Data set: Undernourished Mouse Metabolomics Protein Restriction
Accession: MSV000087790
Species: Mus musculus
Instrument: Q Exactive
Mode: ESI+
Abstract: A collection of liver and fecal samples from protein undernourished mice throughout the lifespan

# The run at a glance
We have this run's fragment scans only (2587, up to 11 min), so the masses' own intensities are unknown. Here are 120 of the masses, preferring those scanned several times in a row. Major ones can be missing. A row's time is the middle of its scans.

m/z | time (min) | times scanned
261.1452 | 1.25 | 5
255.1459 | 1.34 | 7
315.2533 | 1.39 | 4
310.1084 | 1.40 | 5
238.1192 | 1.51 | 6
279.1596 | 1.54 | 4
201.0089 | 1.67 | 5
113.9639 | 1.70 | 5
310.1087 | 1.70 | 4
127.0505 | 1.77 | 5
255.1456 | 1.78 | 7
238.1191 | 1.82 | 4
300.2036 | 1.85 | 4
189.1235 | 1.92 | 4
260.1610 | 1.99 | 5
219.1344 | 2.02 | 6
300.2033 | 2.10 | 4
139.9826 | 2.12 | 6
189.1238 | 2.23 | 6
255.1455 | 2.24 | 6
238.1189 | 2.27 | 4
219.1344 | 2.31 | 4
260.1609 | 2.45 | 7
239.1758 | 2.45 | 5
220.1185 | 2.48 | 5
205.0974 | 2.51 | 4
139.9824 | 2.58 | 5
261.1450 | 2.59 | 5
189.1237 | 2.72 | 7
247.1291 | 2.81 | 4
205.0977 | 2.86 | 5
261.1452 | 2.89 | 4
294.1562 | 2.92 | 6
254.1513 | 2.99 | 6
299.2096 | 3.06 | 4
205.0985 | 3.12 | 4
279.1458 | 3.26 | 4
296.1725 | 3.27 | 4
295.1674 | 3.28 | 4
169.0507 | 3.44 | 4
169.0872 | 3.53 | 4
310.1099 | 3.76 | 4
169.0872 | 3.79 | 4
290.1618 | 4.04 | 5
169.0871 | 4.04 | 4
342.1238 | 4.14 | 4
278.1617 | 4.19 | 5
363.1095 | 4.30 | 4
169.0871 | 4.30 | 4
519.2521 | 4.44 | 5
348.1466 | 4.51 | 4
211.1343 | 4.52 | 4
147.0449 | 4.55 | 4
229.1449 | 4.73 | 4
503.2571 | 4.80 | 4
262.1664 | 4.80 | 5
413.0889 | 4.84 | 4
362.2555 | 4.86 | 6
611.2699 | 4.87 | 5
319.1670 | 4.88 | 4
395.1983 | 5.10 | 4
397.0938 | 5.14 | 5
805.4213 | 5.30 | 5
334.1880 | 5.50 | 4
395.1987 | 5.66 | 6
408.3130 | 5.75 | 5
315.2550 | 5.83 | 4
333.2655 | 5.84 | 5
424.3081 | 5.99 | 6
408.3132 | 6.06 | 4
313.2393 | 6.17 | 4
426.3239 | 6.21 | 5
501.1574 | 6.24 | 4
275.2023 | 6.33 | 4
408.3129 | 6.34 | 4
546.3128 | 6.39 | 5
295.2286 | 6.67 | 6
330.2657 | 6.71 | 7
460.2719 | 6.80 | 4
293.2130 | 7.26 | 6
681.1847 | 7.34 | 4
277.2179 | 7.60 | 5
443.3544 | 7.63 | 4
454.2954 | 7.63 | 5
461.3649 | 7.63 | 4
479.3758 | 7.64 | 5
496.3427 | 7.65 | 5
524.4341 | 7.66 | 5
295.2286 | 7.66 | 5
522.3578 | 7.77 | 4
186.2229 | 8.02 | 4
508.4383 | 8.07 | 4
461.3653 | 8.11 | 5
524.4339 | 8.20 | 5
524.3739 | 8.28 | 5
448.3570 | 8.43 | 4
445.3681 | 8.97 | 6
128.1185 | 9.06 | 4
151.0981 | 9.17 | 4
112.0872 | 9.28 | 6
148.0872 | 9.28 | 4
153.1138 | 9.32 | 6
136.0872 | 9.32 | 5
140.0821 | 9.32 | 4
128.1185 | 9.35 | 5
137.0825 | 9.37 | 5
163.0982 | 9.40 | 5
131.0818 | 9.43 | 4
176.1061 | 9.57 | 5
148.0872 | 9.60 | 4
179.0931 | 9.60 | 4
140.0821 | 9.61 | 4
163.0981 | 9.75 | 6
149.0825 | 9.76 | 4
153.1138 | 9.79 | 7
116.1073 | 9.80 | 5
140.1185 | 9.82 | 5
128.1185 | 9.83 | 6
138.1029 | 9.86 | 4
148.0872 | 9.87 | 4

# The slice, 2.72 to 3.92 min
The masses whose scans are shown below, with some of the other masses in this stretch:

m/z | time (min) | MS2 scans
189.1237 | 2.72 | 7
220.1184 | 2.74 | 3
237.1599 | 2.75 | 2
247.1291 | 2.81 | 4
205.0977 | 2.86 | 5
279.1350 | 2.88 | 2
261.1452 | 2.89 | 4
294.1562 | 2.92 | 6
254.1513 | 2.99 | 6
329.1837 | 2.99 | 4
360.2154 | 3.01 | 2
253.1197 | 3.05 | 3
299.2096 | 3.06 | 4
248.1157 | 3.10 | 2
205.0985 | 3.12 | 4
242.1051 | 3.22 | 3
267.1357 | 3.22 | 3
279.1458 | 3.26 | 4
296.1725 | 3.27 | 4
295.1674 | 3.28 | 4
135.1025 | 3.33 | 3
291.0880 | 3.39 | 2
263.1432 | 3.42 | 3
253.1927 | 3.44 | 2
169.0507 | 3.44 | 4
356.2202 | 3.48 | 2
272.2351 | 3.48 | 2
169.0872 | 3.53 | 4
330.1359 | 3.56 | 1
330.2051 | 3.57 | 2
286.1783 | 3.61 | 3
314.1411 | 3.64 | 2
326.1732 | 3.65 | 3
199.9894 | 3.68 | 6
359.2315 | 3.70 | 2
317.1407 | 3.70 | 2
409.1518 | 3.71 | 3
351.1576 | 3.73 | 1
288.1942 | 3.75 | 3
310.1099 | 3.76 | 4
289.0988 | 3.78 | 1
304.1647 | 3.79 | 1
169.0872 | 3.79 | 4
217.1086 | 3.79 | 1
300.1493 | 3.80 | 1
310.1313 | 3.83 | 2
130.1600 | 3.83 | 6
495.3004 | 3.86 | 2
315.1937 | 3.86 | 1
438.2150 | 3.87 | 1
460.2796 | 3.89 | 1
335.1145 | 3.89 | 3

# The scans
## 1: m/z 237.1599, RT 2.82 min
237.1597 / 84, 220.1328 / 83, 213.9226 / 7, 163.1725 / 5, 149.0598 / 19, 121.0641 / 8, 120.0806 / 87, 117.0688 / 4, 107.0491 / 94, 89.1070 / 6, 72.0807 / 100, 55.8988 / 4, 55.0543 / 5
Tentatively N-(4-aminobutyl)-3-(4-hydroxyphenyl)propanimidic acid, NCCCCNC(=O)CCc1ccc(O)cc1 (C13H20N2O2, [M+H]+). Confidence 0.65.
Peak assignments: 237.1597 = C13H21N2O2+ precursor; 149.0598 = C9H9O2+ loss of C4H12N2; 120.0806 = C8H10N+; 107.0491 = C7H7O+; 89.1070 = C4H13N2+; 72.0807 = C4H10N+; 55.0543 = C4H7+
Candidates for C13H20N2O2 [M+H]+, with the chance of each: N-(4-aminobutyl)-3-(4-hydroxyphenyl)propanimidic acid, NCCCCNC(=O)CCc1ccc(O)cc1, p=0.65; N-(4-aminobutyl)-3-(2-hydroxyphenyl)propanamide, NCCCCNC(=O)CCc1ccccc1O, p=0.03; other, p=0.32

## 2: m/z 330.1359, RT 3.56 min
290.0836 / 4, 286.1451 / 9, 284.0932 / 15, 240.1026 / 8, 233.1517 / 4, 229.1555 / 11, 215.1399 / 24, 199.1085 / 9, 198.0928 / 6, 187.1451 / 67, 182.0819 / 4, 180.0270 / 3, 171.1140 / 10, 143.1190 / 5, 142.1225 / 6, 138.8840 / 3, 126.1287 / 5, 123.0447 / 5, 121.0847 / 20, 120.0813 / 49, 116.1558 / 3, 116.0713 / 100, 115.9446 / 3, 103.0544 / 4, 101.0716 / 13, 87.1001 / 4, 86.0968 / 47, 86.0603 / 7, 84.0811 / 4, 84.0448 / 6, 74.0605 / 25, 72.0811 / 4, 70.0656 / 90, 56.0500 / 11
Ion formula probably C18H20NO5+. This scan alone may not settle the call. Confidence 0.76.
Peak assignments: 286.1451 = C17H20NO3+ loss of CO2; 284.0932 = C16H14NO4+ loss of C2H6O; 240.1026 = C15H14NO2+ loss of C3H6O3; 198.0928 = C13H12NO+; 123.0447 = C7H7O2+; 120.0813 = C8H10N+; 116.0713 = C5H10NO2+; 86.0968 = C5H12N+; 86.0603 = C4H8NO+; 84.0811 = C5H10N+; 84.0448 = C4H6NO+; 74.0605 = C3H8NO+; 72.0811 = C4H10N+; 70.0656 = C4H8N+; 56.0500 = C3H6N+

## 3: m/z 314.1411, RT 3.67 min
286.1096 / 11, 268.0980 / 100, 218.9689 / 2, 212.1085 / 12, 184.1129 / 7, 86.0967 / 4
Coumarin 314, CCOC(=O)c1cc2cc3c4c(c2oc1=O)CCCN4CCC3 or a close isomer (C18H19NO4, [M+H]+). Confidence 0.96.
Peak assignments: 286.1096 = C16H16NO4+ loss of C2H4; 268.0980 = C16H14NO3+ loss of C2H6O; 212.1085 = C14H14NO+; 184.1129 = C13H14N+
Candidates for C18H19NO4 [M+H]+, with the chance of each: Coumarin 314, CCOC(=O)c1cc2cc3c4c(c2oc1=O)CCCN4CCC3, p=0.45; other, p=0.55

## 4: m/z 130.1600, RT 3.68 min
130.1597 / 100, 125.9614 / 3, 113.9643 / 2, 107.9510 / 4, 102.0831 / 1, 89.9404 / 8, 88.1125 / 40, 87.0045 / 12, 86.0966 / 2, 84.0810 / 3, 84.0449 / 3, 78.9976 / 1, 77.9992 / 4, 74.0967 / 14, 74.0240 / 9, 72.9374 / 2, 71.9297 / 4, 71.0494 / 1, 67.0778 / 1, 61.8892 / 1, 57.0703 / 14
The ion is C8H20N+. Confidence 1.00.
Peak assignments: 130.1597 = C8H20N+ precursor; 88.1125 = C5H14N+ loss of C3H6; 86.0966 = C5H12N+ loss of C3H8; 74.0967 = C4H12N+ loss of C4H8; 57.0703 = C4H9+ loss of C4H11N

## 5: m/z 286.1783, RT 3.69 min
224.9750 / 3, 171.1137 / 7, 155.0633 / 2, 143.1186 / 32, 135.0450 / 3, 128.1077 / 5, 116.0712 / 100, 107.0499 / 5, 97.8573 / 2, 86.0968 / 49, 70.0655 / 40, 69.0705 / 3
C13H24N3O4+; most likely C13H23N3O4 as [M+H]+. No structure assigned. Confidence 1.00.
Peak assignments: 171.1137 = C8H15N2O2+; 143.1186 = C7H15N2O+; 128.1077 = C7H14NO+; 116.0712 = C5H10NO2+; 107.0499 = C7H7O+; 86.0968 = C5H12N+; 70.0655 = C4H8N+
Candidates for C13H23N3O4 [M+H]+, with the chance of each: Gly-Ile-Pro, CCC(C)C(NC(=O)CN)C(=O)N1CCCC1C(=O)O, p=0.46; Gly-Leu-Pro, CC(C)CC(NC(=O)CN)C(=O)N1CCCC1C(=O)O, p=0.04; other, p=0.50

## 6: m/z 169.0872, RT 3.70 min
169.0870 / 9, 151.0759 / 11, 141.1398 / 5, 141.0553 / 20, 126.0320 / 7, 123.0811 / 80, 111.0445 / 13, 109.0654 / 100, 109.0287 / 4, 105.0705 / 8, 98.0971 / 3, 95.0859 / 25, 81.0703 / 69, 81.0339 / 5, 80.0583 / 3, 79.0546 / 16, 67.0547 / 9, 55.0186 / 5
The ion is C9H13O3+. Confidence 1.00.
Peak assignments: 169.0870 = C9H13O3+ precursor; 151.0759 = C9H11O2+ loss of H2O; 141.0553 = C7H9O3+ loss of C2H4; 123.0811 = C8H11O+ loss of CH2O2; 111.0445 = C6H7O2+ loss of C3H6O; 109.0654 = C7H9O+ loss of C2H4O2; 109.0287 = C6H5O2+ loss of C3H8O; 105.0705 = C8H9+ loss of CH2O2 + H2O; 95.0859 = C7H11+ loss of C2H2O3; 81.0703 = C6H9+ loss of C3H4O3; 81.0339 = C5H5O+ loss of C4H8O2; 79.0546 = C6H7+ loss of C3H6O3; 67.0547 = C5H7+; 55.0186 = C3H3O+

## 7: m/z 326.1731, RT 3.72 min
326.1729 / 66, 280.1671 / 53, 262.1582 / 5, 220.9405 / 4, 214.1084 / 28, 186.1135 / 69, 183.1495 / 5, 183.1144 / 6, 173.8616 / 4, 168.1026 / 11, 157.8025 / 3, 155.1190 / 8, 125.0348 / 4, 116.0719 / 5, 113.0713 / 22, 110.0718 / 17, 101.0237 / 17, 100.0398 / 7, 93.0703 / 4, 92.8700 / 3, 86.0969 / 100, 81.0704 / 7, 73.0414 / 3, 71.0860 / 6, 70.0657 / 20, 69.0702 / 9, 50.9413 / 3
Ion formula probably C15H24N3O5+. May be an in-source fragment. Confidence 0.56.
Peak assignments: 326.1729 = C15H24N3O5+ precursor; 280.1671 = C14H22N3O3+ loss of CH2O2; 214.1084 = C10H16NO4+; 186.1135 = C9H16NO3+; 183.1495 = C10H19N2O+; 183.1144 = C9H15N2O2+; 168.1026 = C9H14NO2+; 155.1190 = C8H15N2O+; 116.0719 = C5H10NO2+; 113.0713 = C5H9N2O+; 110.0718 = C5H8N3+; 101.0237 = C4H5O3+; 100.0398 = C4H6NO2+; 93.0703 = C7H9+; 86.0969 = C5H12N+; 81.0704 = C6H9+; 71.0860 = C5H11+; 70.0657 = C4H8N+; 69.0702 = C5H9+

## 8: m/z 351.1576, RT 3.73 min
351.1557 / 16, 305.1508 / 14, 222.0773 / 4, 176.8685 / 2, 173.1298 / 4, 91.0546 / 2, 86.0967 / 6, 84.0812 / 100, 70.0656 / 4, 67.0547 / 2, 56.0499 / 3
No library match. Ranked ion formulas (unconfirmed): C17H23N2O6+, score 0.76. The first would be C17H22N2O6 as [M+H]+. Under C17H23N2O6+: fragments: 305.1508 C16H21N2O4+, 173.1298 C8H17N2O2+, 86.0967 C5H12N+, 84.0812 C5H10N+. Precursor loses CH2O2 to 305.1508.

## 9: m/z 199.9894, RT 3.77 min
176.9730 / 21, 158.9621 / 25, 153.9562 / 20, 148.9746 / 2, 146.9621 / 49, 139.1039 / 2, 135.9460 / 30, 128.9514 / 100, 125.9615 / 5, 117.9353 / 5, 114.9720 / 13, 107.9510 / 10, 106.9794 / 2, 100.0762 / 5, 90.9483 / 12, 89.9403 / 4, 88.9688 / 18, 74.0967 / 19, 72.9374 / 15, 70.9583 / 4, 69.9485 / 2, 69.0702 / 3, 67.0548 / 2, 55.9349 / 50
Likely inorganic or metal-containing ion. Confidence 0.80.

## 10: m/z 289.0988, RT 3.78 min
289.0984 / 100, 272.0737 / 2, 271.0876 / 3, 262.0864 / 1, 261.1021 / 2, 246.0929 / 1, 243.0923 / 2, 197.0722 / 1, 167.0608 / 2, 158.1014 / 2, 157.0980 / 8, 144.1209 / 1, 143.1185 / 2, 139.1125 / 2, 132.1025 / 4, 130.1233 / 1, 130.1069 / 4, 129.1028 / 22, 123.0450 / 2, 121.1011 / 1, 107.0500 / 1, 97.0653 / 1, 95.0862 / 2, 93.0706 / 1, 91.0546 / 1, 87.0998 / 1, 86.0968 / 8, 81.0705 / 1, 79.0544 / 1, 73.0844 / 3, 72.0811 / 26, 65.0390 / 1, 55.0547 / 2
Ion formula probably C18H13N2O2+.

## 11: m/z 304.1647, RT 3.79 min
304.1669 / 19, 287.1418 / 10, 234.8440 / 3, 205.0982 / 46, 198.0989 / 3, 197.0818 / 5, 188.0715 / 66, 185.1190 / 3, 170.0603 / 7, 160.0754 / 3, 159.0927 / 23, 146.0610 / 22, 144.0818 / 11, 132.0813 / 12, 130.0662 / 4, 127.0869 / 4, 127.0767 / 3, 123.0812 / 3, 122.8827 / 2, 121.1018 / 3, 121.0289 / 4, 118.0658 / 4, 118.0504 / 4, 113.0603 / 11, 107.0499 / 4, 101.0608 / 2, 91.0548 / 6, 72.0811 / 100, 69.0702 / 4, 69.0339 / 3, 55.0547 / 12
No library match. Ranked ion formulas (unconfirmed): C14H23N3NaO3+, score 0.17. Small ions: 159.0927 C10H11N2+, 144.0818 C10H10N+, 132.0813 C9H10N+, 113.0603 C6H9O2+, 91.0548 C7H7+, 72.0811 C4H10N+, 55.0547 C4H7+. Possible markers: 159.0927 (tryptophan immonium).

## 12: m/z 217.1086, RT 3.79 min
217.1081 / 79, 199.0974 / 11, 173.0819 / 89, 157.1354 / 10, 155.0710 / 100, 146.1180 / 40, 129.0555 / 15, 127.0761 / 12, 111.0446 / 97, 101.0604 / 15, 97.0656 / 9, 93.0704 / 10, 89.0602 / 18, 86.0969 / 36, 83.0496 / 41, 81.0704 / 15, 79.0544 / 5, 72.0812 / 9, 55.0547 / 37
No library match. No formula scored well. Precursor loses H2O to 199.0974, C6H10O5 to 55.0547. Small ions: 155.0710 C8H11O3+, 129.0555 C6H9O3+, 127.0761 C7H11O2+, 101.0604 C5H9O2+, 97.0656 C6H9O+, 93.0704 C7H9+, 89.0602 C4H9O2+, 86.0969 C5H12N+, 83.0496 C5H7O+, 81.0704 C6H9+, 79.0544 C6H7+, 72.0812 C4H10N+, 55.0547 C4H7+. Possible markers: 89.0602 (polyethylene glycol unit), 86.0969 (leucine or isoleucine immonium).

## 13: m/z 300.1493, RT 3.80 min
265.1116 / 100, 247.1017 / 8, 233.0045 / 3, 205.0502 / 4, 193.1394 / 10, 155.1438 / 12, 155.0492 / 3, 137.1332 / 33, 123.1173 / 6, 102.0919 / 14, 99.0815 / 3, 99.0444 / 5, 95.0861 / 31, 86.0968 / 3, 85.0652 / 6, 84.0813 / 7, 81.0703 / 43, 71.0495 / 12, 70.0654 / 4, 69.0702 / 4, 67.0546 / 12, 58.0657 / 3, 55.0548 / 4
Ion formula probably C11H26NO6S+. This scan alone may not settle the call. Confidence 0.72.
Peak assignments: 265.1116 = C11H21O5S+ loss of H2O + NH3; 247.1017 = C11H19O4S+ loss of 2 H2O + NH3; 155.1438 = C10H19O+; 137.1332 = C10H17+; 123.1173 = C9H15+; 99.0444 = C5H7O2+; 95.0861 = C7H11+; 85.0652 = C5H9O+; 81.0703 = C6H9+; 71.0495 = C4H7O+; 67.0546 = C5H7+; 55.0548 = C4H7+

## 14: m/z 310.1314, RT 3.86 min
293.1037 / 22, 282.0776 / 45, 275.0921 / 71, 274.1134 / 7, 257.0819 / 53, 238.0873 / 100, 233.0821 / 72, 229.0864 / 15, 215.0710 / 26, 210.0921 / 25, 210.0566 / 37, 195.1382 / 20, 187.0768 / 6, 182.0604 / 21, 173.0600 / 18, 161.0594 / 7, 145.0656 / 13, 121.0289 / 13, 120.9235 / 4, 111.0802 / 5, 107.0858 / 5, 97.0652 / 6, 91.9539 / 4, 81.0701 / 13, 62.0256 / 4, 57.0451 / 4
Reads as calcium adduct ion (CaC12H25NO4Na+). Confidence 0.57.

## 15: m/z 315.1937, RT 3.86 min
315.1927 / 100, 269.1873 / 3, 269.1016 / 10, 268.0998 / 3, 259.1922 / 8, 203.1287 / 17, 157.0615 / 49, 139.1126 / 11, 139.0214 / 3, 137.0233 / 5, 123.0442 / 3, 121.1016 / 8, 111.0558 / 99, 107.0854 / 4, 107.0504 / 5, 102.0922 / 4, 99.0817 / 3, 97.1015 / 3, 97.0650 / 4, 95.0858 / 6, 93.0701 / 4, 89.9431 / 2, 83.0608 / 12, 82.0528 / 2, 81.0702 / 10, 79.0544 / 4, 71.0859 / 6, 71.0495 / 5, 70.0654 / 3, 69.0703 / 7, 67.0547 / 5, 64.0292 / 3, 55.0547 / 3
Ion formula probably C15H27N2O5+. This ion alone may not settle the call. Confidence 0.62.
Peak assignments: 315.1927 = C15H27N2O5+ precursor; 259.1922 = C14H27O4+ loss of CN2O; 203.1287 = C10H19O4+; 157.0615 = C6H9N2O3+; 139.1126 = C9H15O+; 137.0233 = C7H5O3+; 121.1016 = C9H13+; 111.0558 = C5H7N2O+; 107.0504 = C7H7O+; 95.0858 = C7H11+; 83.0608 = C4H7N2+; 81.0702 = C6H9+; 79.0544 = C6H7+; 71.0859 = C5H11+; 71.0495 = C4H7O+; 69.0703 = C5H9+; 67.0547 = C5H7+

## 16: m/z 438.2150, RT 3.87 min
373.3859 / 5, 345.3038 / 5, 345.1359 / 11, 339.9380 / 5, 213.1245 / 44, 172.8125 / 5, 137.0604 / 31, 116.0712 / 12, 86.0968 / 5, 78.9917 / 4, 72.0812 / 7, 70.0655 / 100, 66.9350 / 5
C21H29N5NaO4+; most likely C21H29N5O4 as [M+Na]+. No structure assigned. This ion alone may not settle the call. Confidence 0.78.
Peak assignments: 213.1245 = C10H17N2O3+; 137.0604 = C8H9O2+; 116.0712 = C5H10NO2+; 86.0968 = C5H12N+; 72.0812 = C4H10N+; 70.0655 = C4H8N+

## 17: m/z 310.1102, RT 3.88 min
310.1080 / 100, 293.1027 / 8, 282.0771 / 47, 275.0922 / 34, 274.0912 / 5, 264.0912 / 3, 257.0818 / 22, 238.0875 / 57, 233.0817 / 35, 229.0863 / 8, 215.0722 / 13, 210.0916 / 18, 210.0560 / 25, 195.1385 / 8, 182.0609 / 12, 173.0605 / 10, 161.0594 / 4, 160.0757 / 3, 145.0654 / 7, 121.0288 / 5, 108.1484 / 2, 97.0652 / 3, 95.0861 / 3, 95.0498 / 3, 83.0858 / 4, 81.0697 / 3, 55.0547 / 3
Reads as calcium adduct ion (CaC12H20N3O4+). Confidence 0.52.

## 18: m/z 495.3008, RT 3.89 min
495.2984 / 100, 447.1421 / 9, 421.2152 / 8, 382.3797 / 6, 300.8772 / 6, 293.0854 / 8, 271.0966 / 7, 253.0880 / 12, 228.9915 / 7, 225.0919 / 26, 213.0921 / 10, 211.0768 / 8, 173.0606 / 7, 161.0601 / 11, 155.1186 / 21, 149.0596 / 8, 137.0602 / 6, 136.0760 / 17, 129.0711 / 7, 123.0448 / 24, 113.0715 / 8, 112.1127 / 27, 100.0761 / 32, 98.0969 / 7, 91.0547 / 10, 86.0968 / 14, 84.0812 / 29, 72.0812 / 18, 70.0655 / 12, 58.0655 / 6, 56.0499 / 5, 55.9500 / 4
C28H39N4O4+; most likely C28H38N4O4 as [M+H]+. No structure assigned. This scan alone may not settle the call. Confidence 0.86.
Peak assignments: 495.2984 = C28H39N4O4+ precursor; 421.2152 = C25H29N2O4+ loss of C3H10N2; 253.0880 = C16H13O3+; 225.0919 = C15H13O2+; 213.0921 = C14H13O2+; 211.0768 = C14H11O2+; 173.0606 = C11H9O2+; 161.0601 = C10H9O2+; 155.1186 = C8H15N2O+; 149.0596 = C9H9O2+; 137.0602 = C8H9O2+; 136.0760 = C8H10NO+; 129.0711 = C10H9+; 123.0448 = C7H7O2+; 113.0715 = C5H9N2O+; 112.1127 = C7H14N+; 100.0761 = C5H10NO+; 98.0969 = C6H12N+; 91.0547 = C7H7+; 86.0968 = C5H12N+; 84.0812 = C5H10N+; 72.0812 = C4H10N+; 70.0655 = C4H8N+; 58.0655 = C3H8N+; 56.0499 = C3H6N+
Candidates for C28H38N4O4 [M+H]+, with the chance of each: O=C1CC2NCCCNCCCCN(CCCN1)C(=O)CCc1ccc(O)c(c1)Oc1ccc2cc1 (in silico), p=0.10; O=C1CC(c2ccc(O)cc2)NCCCNCCCCN(C(=O)C=Cc2ccc(O)cc2)CCCN1, p=0.03; other, p=0.87

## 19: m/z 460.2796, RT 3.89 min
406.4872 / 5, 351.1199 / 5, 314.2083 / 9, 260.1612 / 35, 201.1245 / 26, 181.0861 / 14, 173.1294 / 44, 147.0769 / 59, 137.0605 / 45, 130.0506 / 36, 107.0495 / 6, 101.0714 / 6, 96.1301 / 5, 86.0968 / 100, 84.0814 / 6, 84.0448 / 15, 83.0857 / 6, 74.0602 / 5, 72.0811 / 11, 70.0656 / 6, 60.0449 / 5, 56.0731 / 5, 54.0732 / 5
C20H38N5O7+; most likely C20H37N5O7 as [M+H]+. No structure assigned. Confidence 0.81.
Peak assignments: 314.2083 = C15H28N3O4+; 260.1612 = C11H22N3O4+; 201.1245 = C9H17N2O3+; 181.0861 = C10H13O3+; 173.1294 = C8H17N2O2+; 147.0769 = C5H11N2O3+; 137.0605 = C8H9O2+; 130.0506 = C5H8NO3+; 107.0495 = C7H7O+; 101.0714 = C4H9N2O+; 86.0968 = C5H12N+; 84.0814 = C5H10N+; 84.0448 = C4H6NO+; 83.0857 = C6H11+; 74.0602 = C3H8NO+; 72.0811 = C4H10N+; 70.0656 = C4H8N+; 60.0449 = C2H6NO+

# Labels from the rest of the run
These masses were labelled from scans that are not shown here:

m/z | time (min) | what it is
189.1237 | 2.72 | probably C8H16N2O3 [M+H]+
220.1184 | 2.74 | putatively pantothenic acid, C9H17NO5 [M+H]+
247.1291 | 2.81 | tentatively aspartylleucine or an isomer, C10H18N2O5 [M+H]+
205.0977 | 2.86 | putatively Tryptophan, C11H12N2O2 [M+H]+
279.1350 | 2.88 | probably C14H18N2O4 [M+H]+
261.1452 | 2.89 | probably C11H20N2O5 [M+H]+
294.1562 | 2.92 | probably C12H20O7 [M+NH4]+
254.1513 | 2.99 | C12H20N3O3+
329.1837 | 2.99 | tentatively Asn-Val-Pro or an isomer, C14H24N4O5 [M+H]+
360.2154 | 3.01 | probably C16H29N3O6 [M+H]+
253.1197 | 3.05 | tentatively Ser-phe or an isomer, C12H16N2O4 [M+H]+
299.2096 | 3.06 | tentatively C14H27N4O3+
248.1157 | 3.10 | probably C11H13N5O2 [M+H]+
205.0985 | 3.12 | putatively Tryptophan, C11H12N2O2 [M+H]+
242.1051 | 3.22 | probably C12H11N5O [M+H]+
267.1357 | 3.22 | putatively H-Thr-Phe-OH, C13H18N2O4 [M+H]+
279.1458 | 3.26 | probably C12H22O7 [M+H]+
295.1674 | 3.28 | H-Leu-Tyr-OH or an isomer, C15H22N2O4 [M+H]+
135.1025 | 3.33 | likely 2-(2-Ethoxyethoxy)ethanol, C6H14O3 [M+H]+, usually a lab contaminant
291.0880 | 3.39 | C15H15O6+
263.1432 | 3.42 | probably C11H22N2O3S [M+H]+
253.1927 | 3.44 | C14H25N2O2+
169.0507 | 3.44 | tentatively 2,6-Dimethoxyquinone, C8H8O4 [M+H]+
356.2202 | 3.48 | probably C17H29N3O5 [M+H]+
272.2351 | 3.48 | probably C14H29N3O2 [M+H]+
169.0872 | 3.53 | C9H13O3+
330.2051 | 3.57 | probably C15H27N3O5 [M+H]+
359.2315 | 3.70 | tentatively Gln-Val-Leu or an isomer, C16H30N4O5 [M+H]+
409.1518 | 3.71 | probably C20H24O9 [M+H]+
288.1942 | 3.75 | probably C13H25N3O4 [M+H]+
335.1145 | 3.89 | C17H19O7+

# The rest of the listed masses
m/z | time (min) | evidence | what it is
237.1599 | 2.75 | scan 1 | tentatively N-(4-aminobutyl)-3-(4-hydroxyphenyl)propanimidic acid, C13H20N2O2 [M+H]+
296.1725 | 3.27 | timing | probably [M+NH4]+ of the molecule that gives 279.1458 (C12H22O7)
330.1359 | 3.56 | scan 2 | tentatively C18H20NO5+
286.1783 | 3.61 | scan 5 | probably C13H23N3O4 [M+H]+
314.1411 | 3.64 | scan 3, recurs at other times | Coumarin 314 or an isomer, C18H19NO4 [M+H]+, usually a lab contaminant (perhaps background, or a peak's tail)
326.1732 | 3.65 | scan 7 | tentatively C15H24N3O5+
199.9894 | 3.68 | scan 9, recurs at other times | probably an inorganic or metal-containing ion (perhaps background, or a peak's tail)
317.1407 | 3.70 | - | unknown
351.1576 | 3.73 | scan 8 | unknown
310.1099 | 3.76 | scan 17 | probably a calcium adduct ion
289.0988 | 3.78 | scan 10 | tentatively C18H13N2O2+
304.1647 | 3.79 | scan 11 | unknown
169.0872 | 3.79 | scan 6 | C9H13O3+
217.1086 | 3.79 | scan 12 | unknown
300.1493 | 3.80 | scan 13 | tentatively C11H26NO6S+
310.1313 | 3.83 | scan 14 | probably a calcium adduct ion
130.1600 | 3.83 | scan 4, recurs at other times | C8H20N+ (perhaps background, or a peak's tail)
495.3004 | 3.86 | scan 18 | probably C28H38N4O4 [M+H]+
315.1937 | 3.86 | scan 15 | tentatively C15H27N2O5+
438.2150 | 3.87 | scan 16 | probably C21H29N5O4 [M+Na]+
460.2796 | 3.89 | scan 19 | probably C20H37N5O7 [M+H]+

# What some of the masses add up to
- At 3.26 min, 2 masses probably come from one molecule, C12H22O7: 279.1458 [M+H]+ and 296.1725 [M+NH4]+.